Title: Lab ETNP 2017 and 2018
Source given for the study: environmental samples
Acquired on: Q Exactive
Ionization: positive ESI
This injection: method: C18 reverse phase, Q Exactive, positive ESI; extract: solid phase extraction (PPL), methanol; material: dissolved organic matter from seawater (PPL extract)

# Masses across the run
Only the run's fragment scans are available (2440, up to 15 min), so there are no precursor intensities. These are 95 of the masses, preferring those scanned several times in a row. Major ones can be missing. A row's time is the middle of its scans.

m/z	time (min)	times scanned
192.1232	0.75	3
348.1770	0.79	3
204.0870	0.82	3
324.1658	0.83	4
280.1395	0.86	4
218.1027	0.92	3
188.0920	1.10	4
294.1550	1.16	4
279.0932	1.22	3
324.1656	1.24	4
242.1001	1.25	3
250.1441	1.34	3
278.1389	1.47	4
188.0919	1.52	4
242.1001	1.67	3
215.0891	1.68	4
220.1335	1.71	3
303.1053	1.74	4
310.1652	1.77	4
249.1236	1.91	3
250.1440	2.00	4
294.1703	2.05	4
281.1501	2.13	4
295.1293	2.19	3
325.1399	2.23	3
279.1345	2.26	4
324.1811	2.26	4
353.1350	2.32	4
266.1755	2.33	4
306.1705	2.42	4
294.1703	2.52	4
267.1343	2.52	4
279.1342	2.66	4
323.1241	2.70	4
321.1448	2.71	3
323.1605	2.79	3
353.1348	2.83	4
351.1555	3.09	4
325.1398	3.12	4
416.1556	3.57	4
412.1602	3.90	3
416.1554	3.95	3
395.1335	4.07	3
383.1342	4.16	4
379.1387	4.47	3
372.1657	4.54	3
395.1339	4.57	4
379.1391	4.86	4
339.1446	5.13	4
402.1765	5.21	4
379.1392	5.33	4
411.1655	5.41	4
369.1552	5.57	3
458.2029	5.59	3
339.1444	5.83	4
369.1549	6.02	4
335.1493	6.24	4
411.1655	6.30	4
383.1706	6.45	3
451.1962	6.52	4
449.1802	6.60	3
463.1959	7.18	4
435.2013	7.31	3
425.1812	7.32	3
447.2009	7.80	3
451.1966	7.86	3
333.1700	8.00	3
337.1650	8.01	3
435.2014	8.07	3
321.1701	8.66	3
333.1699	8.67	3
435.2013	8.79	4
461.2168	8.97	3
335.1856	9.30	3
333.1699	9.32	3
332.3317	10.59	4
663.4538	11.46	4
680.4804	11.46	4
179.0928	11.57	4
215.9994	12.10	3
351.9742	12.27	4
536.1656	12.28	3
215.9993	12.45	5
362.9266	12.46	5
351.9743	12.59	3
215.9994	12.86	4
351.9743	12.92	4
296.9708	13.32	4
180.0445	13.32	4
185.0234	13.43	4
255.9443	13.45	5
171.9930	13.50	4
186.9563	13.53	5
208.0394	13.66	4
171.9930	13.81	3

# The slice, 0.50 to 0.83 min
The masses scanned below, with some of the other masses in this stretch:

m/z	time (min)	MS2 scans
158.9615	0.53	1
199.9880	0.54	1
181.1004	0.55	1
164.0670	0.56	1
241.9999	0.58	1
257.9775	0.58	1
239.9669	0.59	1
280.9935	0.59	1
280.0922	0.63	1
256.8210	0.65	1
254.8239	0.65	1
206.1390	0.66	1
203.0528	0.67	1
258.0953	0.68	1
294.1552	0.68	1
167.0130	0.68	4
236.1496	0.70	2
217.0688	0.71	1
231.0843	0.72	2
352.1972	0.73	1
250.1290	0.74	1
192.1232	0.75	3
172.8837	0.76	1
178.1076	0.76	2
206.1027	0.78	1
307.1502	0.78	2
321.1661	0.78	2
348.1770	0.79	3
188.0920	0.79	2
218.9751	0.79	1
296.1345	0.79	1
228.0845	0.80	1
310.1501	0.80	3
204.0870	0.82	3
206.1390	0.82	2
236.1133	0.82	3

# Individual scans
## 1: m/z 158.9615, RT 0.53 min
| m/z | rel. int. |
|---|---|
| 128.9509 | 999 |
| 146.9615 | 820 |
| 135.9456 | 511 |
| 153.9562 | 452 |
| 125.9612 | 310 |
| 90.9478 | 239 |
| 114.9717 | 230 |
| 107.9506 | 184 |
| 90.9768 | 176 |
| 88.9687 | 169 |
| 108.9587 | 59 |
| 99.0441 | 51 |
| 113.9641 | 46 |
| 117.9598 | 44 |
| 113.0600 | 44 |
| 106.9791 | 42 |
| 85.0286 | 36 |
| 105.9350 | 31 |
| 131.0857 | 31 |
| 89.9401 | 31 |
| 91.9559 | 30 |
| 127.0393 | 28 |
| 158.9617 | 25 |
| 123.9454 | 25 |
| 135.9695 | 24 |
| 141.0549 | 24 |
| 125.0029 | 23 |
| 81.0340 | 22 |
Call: Likely salt cluster ion.

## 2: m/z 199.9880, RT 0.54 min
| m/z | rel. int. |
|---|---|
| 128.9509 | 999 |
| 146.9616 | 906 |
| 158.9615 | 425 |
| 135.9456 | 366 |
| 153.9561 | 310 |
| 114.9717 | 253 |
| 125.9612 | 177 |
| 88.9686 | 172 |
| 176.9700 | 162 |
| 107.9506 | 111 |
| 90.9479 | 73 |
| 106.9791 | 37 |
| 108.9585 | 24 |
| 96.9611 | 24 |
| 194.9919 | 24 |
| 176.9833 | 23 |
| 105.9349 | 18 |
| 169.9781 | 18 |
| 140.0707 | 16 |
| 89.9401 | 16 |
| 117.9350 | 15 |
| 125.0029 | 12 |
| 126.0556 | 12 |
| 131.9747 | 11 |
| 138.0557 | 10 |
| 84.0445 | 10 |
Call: Likely inorganic or metal-containing ion.

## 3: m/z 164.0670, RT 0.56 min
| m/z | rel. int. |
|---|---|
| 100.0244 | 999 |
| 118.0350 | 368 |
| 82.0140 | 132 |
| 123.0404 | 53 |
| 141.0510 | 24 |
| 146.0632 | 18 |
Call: Reads as magnesium adduct ion (MgC6H10N3O+).

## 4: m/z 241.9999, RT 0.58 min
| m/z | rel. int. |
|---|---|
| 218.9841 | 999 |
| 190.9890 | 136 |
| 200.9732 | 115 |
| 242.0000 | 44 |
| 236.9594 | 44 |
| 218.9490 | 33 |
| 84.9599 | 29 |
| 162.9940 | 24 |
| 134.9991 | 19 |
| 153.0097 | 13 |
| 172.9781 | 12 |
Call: Likely inorganic or metal-containing ion.

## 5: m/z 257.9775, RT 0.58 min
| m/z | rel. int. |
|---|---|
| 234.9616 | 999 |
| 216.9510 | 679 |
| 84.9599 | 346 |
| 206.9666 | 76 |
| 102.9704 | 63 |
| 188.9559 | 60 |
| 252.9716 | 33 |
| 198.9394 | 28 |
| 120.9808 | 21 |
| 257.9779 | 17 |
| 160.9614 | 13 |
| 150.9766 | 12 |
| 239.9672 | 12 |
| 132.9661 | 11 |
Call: Likely inorganic or metal-containing ion.

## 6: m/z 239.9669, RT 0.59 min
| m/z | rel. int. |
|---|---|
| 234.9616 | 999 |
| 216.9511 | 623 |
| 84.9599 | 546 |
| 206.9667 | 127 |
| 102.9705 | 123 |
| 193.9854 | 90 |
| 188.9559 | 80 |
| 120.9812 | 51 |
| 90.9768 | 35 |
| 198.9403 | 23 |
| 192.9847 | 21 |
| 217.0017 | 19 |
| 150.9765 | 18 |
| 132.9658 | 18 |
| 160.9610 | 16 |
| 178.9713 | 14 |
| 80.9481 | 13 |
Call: Likely inorganic or metal-containing ion.

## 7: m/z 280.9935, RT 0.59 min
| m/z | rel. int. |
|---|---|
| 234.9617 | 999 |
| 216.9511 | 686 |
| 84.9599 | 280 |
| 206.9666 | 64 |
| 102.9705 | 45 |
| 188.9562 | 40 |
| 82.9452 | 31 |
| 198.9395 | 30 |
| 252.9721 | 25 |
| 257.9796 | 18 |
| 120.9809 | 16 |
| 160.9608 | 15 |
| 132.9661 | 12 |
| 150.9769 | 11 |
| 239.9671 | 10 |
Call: Likely inorganic or metal-containing ion.

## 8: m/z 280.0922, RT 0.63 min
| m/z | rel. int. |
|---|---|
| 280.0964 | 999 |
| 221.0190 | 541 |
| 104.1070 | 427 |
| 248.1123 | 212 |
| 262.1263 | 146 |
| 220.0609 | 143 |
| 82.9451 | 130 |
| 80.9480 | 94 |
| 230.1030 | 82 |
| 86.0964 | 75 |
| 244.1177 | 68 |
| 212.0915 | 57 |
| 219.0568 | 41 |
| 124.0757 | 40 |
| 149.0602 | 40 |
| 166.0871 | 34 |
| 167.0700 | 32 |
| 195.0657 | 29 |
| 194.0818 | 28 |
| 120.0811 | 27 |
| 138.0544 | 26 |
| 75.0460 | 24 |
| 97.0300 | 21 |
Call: Precursor loses C3H9N to 221.0190. By mass alone: 166.0871 C9H12NO2+, 124.0757 C7H10NO+, 120.0811 C8H10N+, 86.0964 C5H12N+.

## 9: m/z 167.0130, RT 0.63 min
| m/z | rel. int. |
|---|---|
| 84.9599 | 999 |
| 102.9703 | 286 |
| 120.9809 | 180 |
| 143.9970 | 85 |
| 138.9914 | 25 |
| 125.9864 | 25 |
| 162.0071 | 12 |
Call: Likely inorganic or metal-containing ion.

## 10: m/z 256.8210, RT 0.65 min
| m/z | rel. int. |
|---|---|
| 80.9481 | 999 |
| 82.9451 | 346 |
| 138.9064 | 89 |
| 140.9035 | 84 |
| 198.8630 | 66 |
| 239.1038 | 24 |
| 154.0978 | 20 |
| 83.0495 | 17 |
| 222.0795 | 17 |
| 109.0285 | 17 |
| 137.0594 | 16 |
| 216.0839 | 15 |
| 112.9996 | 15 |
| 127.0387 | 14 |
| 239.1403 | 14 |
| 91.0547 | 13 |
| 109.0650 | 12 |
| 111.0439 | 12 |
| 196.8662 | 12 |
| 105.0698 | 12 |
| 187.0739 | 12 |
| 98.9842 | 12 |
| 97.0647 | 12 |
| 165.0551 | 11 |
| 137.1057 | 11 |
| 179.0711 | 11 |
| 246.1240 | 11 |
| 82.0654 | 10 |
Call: Likely inorganic or metal-containing ion.

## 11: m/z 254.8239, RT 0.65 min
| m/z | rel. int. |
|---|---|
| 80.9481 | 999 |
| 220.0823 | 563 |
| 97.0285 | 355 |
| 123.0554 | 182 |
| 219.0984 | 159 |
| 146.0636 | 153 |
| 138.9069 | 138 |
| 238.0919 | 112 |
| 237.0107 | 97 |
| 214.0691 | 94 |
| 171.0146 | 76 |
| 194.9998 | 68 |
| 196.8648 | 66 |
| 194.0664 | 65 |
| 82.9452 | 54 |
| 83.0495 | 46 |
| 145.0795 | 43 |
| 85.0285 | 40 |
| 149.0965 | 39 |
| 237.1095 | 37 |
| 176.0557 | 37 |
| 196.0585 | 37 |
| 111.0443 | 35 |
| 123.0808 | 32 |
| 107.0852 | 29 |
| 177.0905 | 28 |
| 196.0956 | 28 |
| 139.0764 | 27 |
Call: Reads as salt cluster ion (Cl4Na5+).

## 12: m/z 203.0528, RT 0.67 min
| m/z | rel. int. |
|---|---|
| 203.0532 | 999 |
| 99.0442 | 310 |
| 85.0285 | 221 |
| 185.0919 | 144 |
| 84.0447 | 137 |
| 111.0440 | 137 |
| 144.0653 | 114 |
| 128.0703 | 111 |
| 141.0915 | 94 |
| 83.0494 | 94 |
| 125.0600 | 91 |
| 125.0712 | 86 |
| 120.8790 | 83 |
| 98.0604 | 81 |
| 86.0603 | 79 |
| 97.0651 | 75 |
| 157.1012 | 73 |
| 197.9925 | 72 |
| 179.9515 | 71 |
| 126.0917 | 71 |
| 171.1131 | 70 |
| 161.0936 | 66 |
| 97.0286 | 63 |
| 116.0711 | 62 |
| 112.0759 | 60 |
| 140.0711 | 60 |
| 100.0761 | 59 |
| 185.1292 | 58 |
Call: Ion formula C6H12NaO6+; adduct and structure open. A better scan would help confirm this.

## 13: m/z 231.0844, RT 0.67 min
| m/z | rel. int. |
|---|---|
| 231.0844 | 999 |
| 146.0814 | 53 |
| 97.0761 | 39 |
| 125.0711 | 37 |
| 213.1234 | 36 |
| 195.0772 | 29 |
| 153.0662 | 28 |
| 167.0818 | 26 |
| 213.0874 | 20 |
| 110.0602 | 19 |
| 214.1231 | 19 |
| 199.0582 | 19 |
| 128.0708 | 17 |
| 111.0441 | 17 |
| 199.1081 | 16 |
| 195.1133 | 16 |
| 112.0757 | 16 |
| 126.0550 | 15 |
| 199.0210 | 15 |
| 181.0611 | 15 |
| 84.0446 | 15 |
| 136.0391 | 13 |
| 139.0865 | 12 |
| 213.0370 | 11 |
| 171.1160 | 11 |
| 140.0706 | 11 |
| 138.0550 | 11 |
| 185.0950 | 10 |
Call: Best ion formula, uncertain: C8H16NaO6+. A better scan would help confirm this.

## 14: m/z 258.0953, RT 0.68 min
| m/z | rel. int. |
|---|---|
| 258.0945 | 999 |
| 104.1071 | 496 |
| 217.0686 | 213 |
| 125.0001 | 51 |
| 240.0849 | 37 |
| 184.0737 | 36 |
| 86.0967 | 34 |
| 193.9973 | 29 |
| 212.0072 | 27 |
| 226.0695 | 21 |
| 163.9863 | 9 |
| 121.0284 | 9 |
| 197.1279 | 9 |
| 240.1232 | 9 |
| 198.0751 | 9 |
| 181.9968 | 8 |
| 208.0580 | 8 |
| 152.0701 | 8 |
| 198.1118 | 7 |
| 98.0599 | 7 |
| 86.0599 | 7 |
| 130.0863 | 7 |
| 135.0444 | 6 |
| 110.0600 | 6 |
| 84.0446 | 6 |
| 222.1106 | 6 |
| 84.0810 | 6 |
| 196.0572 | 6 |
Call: Likely Methyl 2-acetamido-2-deoxy-glucopyranoside, COC1OC(CO)C(O)C(O)C1NC(C)=O or a close isomer (C9H17NO6, [M+Na]+). Likely class: Organooxygen compounds. Another ion of the same compound would help confirm this.
Peaks:
  258.0945 C9H17NNaO6+ precursor
  240.0849 C9H15NNaO5+ loss of H2O
  226.0695 C8H13NNaO5+ loss of CH4O
  217.0686 C7H14NaO6+ loss of C2H3N
  104.1071 C5H14NO+
  86.0967 C5H12N+

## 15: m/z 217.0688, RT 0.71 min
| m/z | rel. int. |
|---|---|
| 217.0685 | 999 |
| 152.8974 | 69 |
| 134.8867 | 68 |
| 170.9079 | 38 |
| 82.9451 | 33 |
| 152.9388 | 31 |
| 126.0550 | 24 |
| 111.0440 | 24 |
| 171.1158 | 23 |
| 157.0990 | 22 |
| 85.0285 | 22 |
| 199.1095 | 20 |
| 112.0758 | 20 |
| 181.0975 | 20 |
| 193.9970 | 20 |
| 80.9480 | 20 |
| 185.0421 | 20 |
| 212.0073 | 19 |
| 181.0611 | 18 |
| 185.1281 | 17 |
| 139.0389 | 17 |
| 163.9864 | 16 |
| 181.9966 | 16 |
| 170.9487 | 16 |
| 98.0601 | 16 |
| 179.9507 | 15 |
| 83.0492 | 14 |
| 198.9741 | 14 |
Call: Best ion formula, uncertain: C7H14NaO6+. A better scan would help confirm this.

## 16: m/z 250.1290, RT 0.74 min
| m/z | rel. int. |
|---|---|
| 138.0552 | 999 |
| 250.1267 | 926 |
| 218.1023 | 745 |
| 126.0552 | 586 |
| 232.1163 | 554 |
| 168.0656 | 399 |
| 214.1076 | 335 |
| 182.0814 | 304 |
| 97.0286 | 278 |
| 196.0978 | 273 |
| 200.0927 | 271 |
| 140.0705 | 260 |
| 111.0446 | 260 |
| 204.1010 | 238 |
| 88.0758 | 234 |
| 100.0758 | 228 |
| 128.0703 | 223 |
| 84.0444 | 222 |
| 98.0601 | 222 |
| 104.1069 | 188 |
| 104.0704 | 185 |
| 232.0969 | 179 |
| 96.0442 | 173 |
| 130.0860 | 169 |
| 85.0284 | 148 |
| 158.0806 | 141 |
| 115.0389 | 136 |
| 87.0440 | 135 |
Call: Ion C10H20NO6+, likely [M+H]+ of C10H19NO6; structure open.
Peaks:
  250.1267 C10H20NO6+ precursor
  218.1023 C9H16NO5+ loss of CH4O
  214.1076 C10H16NO4+ loss of 2 H2O
  200.0927 C9H14NO4+
  196.0978 C10H14NO3+ loss of 3 H2O
  182.0814 C9H12NO3+
  168.0656 C8H10NO3+
  158.0806 C7H12NO3+ loss of C3H8O3
  140.0705 C7H10NO2+
  138.0552 C7H8NO2+
  130.0860 C6H12NO2+
  128.0703 C6H10NO2+
  126.0552 C6H8NO2+
  115.0389 C5H7O3+
  111.0446 C6H7O2+
  104.1069 C5H14NO+
  104.0704 C4H10NO2+
  100.0758 C5H10NO+
  98.0601 C5H8NO+
  97.0286 C5H5O2+
  96.0442 C5H6NO+
  88.0758 C4H10NO+
  87.0440 C4H7O2+
  85.0284 C4H5O2+
  84.0444 C4H6NO+

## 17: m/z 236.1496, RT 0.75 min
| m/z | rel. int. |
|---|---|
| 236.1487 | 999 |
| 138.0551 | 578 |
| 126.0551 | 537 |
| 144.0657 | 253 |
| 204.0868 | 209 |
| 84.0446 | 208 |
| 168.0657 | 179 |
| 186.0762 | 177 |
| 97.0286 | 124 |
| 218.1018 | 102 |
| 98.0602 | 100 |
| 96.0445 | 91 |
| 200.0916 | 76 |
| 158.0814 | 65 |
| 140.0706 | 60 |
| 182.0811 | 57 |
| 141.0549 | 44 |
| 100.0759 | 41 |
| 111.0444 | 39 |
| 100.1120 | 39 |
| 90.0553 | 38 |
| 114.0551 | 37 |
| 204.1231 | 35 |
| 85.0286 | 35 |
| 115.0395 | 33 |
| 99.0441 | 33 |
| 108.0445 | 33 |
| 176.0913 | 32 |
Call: Ion C10H22NO5+, likely [M+H]+ of C10H21NO5; structure open. A better scan would help confirm this.
Peaks:
  236.1487 C10H22NO5+ precursor
  204.1231 C9H18NO4+ loss of CH4O
  176.0913 C7H14NO4+ loss of C3H8O
  158.0814 C7H12NO3+
  141.0549 C7H9O3+
  140.0706 C7H10NO2+
  138.0551 C7H8NO2+
  126.0551 C6H8NO2+
  115.0395 C5H7O3+
  114.0551 C5H8NO2+
  111.0444 C6H7O2+
  108.0445 C6H6NO+
  100.1120 C6H14N+
  100.0759 C5H10NO+
  99.0441 C5H7O2+
  98.0602 C5H8NO+
  97.0286 C5H5O2+
  96.0445 C5H6NO+
  90.0553 C3H8NO2+
  85.0286 C4H5O2+
  84.0446 C4H6NO+

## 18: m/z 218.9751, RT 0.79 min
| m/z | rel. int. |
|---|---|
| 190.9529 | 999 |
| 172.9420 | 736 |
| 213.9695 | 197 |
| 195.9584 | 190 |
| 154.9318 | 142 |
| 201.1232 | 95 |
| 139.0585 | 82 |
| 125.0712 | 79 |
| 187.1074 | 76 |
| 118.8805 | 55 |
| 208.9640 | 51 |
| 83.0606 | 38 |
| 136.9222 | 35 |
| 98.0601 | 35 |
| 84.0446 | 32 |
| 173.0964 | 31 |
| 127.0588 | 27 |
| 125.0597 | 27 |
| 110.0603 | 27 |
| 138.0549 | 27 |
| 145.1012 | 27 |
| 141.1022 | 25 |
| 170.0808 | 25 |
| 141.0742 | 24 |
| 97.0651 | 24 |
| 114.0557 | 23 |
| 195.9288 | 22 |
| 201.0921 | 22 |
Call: Likely inorganic or metal-containing ion.

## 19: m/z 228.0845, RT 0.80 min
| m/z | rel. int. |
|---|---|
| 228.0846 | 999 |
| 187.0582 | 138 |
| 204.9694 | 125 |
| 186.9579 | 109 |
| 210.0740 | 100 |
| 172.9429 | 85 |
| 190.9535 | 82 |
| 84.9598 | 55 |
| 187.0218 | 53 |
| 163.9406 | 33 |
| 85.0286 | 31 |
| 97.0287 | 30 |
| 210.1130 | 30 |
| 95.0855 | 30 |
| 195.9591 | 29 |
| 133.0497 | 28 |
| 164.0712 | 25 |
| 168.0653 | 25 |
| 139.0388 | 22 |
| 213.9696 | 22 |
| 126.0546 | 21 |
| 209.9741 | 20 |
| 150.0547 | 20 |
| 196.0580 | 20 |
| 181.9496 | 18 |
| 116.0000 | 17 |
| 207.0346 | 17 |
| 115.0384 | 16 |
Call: Ion C8H15NNaO5+, likely [M+Na]+ of C8H15NO5; structure open.

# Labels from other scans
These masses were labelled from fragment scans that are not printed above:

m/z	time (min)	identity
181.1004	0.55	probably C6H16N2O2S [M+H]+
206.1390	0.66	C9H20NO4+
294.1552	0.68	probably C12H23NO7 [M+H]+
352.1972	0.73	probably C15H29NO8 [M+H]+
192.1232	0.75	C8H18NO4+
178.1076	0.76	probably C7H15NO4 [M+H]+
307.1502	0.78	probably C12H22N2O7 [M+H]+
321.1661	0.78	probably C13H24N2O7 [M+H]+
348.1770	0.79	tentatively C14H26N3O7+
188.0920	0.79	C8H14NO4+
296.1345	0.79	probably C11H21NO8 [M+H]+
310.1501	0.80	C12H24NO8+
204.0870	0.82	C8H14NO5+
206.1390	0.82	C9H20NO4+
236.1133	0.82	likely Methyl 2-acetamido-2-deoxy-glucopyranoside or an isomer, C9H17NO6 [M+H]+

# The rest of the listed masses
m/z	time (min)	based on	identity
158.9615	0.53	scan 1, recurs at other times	probably a salt cluster ion (perhaps background, or a peak's tail)
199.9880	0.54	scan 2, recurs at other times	probably an inorganic or metal-containing ion (perhaps background, or a peak's tail)
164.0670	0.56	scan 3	probably a magnesium adduct ion
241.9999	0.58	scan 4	probably an inorganic or metal-containing ion
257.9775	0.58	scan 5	probably an inorganic or metal-containing ion
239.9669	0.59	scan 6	probably an inorganic or metal-containing ion
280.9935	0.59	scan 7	probably an inorganic or metal-containing ion
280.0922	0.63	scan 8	not assigned
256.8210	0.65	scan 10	probably an inorganic or metal-containing ion
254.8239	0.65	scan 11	probably a salt cluster ion
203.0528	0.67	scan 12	probably C6H12NaO6+
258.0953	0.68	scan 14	likely Methyl 2-acetamido-2-deoxy-glucopyranoside or an isomer, C9H17NO6 [M+Na]+
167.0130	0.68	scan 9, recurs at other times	probably an inorganic or metal-containing ion (perhaps background, or a peak's tail)
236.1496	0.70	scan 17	probably C10H21NO5 [M+H]+
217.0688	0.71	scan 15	tentatively C7H14NaO6+
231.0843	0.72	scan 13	tentatively C8H16NaO6+
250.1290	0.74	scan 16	probably C10H19NO6 [M+H]+
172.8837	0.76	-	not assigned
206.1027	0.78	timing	probably [M+H]+ of the molecule that gives 228.0845 (C8H15NO5)
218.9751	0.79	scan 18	probably an inorganic or metal-containing ion
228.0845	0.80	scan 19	probably C8H15NO5 [M+Na]+

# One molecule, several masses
- At 0.80 min, 2 masses probably come from one molecule, C8H15NO5: 228.0845 [M+Na]+ and 206.1027 [M+H]+.